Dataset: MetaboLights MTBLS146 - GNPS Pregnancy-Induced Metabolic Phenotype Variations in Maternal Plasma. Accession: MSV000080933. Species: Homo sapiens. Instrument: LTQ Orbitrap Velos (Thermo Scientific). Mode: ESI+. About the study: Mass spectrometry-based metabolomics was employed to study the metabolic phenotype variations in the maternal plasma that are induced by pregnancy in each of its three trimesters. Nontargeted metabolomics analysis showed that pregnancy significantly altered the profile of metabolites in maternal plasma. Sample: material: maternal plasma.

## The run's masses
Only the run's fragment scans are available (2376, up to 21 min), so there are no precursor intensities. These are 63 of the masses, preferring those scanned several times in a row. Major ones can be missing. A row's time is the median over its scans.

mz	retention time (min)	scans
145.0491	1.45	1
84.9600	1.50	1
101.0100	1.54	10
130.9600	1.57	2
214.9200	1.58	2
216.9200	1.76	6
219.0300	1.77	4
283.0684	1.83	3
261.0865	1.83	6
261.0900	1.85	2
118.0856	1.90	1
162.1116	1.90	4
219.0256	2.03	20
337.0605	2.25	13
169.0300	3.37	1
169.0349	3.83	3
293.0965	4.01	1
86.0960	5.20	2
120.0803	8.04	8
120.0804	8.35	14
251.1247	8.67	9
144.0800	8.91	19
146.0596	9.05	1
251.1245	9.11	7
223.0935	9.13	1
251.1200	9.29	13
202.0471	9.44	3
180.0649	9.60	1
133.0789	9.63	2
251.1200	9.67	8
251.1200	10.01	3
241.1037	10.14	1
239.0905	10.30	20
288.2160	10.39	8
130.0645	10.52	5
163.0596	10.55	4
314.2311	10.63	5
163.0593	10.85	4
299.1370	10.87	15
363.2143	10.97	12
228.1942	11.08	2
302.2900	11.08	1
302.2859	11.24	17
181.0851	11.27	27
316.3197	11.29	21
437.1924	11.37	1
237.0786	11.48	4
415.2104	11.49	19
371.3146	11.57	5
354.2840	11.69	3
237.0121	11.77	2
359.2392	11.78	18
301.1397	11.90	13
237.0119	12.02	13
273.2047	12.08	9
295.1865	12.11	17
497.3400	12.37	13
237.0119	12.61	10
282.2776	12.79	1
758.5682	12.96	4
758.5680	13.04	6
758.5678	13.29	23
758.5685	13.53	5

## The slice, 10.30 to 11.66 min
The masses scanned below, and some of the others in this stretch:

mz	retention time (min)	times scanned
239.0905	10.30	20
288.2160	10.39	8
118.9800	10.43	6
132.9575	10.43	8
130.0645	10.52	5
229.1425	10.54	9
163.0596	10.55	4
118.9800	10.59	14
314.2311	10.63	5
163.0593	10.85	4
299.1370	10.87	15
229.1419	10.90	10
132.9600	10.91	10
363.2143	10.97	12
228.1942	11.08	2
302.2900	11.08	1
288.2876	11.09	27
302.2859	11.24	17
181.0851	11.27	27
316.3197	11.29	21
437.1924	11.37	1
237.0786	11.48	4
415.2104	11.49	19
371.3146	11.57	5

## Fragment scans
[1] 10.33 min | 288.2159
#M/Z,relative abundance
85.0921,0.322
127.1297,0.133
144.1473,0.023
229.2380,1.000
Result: Ion formula C15H30NO4+; adduct and structure open. This scan alone may not settle the call. Some main peaks are unassigned, so the spectrum may be mixed.

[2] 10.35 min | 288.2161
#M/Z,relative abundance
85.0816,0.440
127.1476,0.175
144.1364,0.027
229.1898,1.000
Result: Ion formula probably C15H30NO4+. This scan alone may not settle the call. Some main peaks are unassigned, so the spectrum may be mixed.

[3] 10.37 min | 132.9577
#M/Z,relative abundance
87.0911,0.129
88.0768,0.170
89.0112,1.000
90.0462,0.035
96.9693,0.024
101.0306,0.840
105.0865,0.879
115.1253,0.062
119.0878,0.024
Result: Likely inorganic or metal-containing ion. This scan alone may not settle the call. Estimated probability 0.73.

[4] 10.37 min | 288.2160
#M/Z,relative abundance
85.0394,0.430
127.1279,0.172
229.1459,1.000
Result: Ion formula probably C15H30NO4+. This scan alone may not settle the call. Some main peaks are unassigned, so the spectrum may be mixed.

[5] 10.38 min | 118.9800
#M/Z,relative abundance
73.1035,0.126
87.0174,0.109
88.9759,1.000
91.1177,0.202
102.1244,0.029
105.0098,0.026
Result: Likely inorganic or metal-containing ion. Estimated probability 0.80.

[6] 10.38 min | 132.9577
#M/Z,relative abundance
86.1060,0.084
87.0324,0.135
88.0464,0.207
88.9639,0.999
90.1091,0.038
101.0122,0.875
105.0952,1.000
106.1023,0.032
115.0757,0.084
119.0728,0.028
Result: Likely inorganic or metal-containing ion. This scan alone may not settle the call. Estimated probability 0.69.

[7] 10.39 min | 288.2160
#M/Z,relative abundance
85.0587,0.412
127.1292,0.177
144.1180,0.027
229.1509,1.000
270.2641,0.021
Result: Ion formula probably C15H30NO4+. This scan alone may not settle the call. Some main peaks are unassigned, so the spectrum may be mixed.

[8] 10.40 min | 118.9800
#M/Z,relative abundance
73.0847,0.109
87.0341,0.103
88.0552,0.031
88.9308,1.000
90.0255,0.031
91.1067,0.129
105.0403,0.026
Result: Likely inorganic or metal-containing ion. This scan alone may not settle the call. Estimated probability 0.78.

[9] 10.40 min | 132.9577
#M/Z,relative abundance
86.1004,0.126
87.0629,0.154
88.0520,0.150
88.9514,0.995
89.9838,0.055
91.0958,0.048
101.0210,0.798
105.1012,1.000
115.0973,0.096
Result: Likely inorganic or metal-containing ion. This scan alone may not settle the call. Estimated probability 0.74.

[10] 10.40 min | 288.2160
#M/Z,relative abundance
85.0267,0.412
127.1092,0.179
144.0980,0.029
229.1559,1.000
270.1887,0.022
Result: Ion formula probably C15H30NO4+. This scan alone may not settle the call. Some main peaks are unassigned, so the spectrum may be mixed.

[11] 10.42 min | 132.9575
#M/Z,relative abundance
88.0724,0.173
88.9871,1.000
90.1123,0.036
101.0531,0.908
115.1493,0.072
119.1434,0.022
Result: Likely inorganic or metal-containing ion. This scan alone may not settle the call. Estimated probability 0.74.

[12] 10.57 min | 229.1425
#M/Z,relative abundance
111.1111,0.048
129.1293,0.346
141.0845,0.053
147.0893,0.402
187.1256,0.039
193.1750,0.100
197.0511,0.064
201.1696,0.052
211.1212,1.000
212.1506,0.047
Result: Ion formula probably C12H21O4+. This scan alone may not settle the call. Some main peaks are unassigned, so the spectrum may be mixed.

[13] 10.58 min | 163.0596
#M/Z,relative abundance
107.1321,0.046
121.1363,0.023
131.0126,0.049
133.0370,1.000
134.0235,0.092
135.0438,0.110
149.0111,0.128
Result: Ion formula probably C6H11O5+. This scan alone may not settle the call. Some main peaks are unassigned, so the spectrum may be mixed.

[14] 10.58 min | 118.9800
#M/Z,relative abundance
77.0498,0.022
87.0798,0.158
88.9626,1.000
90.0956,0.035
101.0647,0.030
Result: Likely inorganic or metal-containing ion. This scan alone may not settle the call. Estimated probability 0.78.

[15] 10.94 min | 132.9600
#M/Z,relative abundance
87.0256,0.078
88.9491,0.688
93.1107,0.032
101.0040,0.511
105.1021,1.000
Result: Likely inorganic or metal-containing ion. This scan alone may not settle the call. Estimated probability 0.78.

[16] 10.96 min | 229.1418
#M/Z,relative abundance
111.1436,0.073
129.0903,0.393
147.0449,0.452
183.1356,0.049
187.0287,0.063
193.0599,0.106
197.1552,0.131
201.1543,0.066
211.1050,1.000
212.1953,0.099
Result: Ion formula probably C12H21O4+. This scan alone may not settle the call. Some main peaks are unassigned, so the spectrum may be mixed.

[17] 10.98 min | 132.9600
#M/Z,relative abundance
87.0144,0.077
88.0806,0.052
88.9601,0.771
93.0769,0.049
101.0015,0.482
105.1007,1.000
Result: Likely inorganic or metal-containing ion. This scan alone may not settle the call. Estimated probability 0.78.

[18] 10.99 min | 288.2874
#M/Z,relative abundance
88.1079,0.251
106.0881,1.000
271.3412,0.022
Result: Ion formula probably C17H38NO2+. Some main peaks are unassigned, so the spectrum may be mixed.

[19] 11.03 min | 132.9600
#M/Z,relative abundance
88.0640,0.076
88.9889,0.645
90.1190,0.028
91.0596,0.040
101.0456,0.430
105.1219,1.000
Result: Likely inorganic or metal-containing ion. This scan alone may not settle the call. Estimated probability 0.78.

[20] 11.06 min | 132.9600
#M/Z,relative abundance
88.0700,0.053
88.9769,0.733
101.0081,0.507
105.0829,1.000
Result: Likely inorganic or metal-containing ion. This scan alone may not settle the call. Estimated probability 0.78.

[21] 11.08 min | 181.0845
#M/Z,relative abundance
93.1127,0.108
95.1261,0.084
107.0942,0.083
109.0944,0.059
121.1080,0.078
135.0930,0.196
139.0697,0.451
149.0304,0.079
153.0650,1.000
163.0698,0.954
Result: Ion formula probably C10H13O3+. This scan alone may not settle the call. Some main peaks are unassigned, so the spectrum may be mixed.

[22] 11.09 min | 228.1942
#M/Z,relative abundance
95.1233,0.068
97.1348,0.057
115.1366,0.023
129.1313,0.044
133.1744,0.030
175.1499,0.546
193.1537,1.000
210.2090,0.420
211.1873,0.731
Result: Ion formula probably C13H26NO2+. This scan alone may not settle the call.

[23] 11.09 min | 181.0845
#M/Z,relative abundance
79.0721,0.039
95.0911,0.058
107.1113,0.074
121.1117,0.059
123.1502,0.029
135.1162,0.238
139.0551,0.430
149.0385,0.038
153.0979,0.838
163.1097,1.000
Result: Ion formula probably C10H13O3+. This scan alone may not settle the call. Some main peaks are unassigned, so the spectrum may be mixed.

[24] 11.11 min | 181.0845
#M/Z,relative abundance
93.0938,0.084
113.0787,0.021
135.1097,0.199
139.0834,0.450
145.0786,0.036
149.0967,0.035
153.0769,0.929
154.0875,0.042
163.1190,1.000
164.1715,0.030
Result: Ion formula probably C10H13O3+. This scan alone may not settle the call. Some main peaks are unassigned, so the spectrum may be mixed.

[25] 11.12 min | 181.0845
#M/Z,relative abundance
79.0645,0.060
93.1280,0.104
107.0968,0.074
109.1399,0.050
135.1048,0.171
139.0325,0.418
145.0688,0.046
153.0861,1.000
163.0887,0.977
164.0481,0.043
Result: Ion formula probably C10H13O3+. This scan alone may not settle the call. Some main peaks are unassigned, so the spectrum may be mixed.

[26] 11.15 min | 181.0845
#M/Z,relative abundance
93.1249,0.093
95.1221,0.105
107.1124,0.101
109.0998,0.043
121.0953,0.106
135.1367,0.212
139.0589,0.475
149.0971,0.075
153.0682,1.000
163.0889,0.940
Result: Ion formula probably C10H13O3+. This scan alone may not settle the call. Some main peaks are unassigned, so the spectrum may be mixed.

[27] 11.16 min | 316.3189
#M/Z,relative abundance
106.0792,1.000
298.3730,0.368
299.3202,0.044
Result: Ion formula probably C19H42NO2+. This scan alone may not settle the call. Some main peaks are unassigned, so the spectrum may be mixed.

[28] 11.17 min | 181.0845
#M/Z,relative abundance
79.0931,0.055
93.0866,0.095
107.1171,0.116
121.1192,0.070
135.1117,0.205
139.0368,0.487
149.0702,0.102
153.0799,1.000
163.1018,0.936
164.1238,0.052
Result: Ion formula probably C10H13O3+. This scan alone may not settle the call. Some main peaks are unassigned, so the spectrum may be mixed.

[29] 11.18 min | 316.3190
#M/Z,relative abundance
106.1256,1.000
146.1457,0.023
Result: Ion formula probably C19H42NO2+. This scan alone may not settle the call. Some main peaks are unassigned, so the spectrum may be mixed.

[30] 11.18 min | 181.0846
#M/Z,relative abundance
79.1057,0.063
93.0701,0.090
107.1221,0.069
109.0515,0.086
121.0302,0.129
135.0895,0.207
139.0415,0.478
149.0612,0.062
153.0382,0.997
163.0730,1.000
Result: Ion formula probably C10H13O3+. This scan alone may not settle the call. Some main peaks are unassigned, so the spectrum may be mixed.

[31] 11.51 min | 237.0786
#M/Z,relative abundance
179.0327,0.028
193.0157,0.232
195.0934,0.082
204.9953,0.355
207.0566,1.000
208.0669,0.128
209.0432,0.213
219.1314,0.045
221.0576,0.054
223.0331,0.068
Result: Likely siloxane background ion. This scan alone may not settle the call. Estimated probability 0.93.

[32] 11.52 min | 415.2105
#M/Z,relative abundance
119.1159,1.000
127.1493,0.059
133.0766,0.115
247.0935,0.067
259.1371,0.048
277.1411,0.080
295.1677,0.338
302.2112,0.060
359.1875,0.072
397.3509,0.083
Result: Ion formula probably C24H31O6+. This scan alone may not settle the call. Some main peaks are unassigned, so the spectrum may be mixed.

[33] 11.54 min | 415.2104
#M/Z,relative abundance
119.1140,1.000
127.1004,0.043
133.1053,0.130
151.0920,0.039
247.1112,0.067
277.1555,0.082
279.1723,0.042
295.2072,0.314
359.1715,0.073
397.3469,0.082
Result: Ion formula probably C24H31O6+. This scan alone may not settle the call. Some main peaks are unassigned, so the spectrum may be mixed.

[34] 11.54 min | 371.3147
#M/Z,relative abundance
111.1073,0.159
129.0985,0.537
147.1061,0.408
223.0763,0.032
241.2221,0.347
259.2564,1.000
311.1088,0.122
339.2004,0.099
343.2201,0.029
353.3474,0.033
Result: Ion formula probably C22H43O4+. This scan alone may not settle the call. Some main peaks are unassigned, so the spectrum may be mixed.

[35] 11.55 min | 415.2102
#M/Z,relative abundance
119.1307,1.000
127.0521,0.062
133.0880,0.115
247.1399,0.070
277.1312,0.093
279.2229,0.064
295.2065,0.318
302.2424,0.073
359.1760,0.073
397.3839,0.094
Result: Ion formula probably C24H31O6+. This scan alone may not settle the call. Some main peaks are unassigned, so the spectrum may be mixed.

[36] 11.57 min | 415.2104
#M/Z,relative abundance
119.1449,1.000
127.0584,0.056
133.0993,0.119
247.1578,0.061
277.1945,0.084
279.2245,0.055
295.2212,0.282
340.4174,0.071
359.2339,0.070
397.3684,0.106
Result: Ion formula probably C24H31O6+. This scan alone may not settle the call. Some main peaks are unassigned, so the spectrum may be mixed.

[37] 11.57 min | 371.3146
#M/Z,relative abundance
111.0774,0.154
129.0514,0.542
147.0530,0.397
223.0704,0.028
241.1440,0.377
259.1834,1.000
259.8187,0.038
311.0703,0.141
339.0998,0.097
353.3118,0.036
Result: Ion formula probably C22H43O4+. This scan alone may not settle the call. Some main peaks are unassigned, so the spectrum may be mixed.

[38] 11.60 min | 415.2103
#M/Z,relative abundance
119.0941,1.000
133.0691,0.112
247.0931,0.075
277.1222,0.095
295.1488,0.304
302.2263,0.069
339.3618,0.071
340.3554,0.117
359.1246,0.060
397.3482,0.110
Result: Ion formula probably C24H31O6+. This scan alone may not settle the call. Some main peaks are unassigned, so the spectrum may be mixed.

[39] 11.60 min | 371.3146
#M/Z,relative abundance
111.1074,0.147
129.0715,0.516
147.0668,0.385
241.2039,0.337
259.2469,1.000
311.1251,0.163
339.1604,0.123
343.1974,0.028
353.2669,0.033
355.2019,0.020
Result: Ion formula probably C22H43O4+. This scan alone may not settle the call. Some main peaks are unassigned, so the spectrum may be mixed.

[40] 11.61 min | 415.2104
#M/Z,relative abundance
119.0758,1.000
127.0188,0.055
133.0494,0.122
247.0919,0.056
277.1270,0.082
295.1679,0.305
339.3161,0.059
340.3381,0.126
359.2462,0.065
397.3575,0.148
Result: Ion formula probably C24H31O6+. This scan alone may not settle the call. Some main peaks are unassigned, so the spectrum may be mixed.

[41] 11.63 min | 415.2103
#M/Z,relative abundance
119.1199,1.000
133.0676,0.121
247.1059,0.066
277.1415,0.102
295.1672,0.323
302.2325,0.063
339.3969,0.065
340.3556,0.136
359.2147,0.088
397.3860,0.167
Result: Ion formula probably C24H31O6+. This scan alone may not settle the call. Some main peaks are unassigned, so the spectrum may be mixed.

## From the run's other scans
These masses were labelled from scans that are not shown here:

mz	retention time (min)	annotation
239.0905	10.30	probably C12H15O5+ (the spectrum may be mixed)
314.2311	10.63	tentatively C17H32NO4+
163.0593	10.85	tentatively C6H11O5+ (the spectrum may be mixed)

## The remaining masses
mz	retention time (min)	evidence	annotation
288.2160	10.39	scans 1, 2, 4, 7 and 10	probably C15H30NO4+ (the spectrum may be mixed)
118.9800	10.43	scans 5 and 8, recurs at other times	probably an inorganic or metal-containing ion (perhaps background, or a peak's tail)
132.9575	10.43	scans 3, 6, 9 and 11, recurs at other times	probably an inorganic or metal-containing ion (perhaps background, or a peak's tail)
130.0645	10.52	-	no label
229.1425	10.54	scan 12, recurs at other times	tentatively C12H21O4+ (the spectrum may be mixed) (perhaps background, or a peak's tail)
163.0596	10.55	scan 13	tentatively C6H11O5+ (the spectrum may be mixed)
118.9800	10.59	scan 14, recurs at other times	probably an inorganic or metal-containing ion (perhaps background, or a peak's tail)
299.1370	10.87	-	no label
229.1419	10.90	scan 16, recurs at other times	tentatively C12H21O4+ (the spectrum may be mixed) (perhaps background, or a peak's tail)
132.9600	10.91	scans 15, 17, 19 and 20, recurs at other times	probably an inorganic or metal-containing ion (perhaps background, or a peak's tail)
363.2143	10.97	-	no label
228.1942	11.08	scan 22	tentatively C13H26NO2+
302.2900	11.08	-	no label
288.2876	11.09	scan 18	tentatively C17H38NO2+ (the spectrum may be mixed)
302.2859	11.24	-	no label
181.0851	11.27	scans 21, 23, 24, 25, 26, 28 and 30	tentatively C10H13O3+ (the spectrum may be mixed)
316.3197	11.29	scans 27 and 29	tentatively C19H42NO2+ (the spectrum may be mixed)
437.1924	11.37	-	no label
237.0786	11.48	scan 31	probably a siloxane background ion
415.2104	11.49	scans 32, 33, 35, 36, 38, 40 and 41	tentatively C24H31O6+ (the spectrum may be mixed)
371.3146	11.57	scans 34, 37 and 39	tentatively C22H43O4+ (the spectrum may be mixed)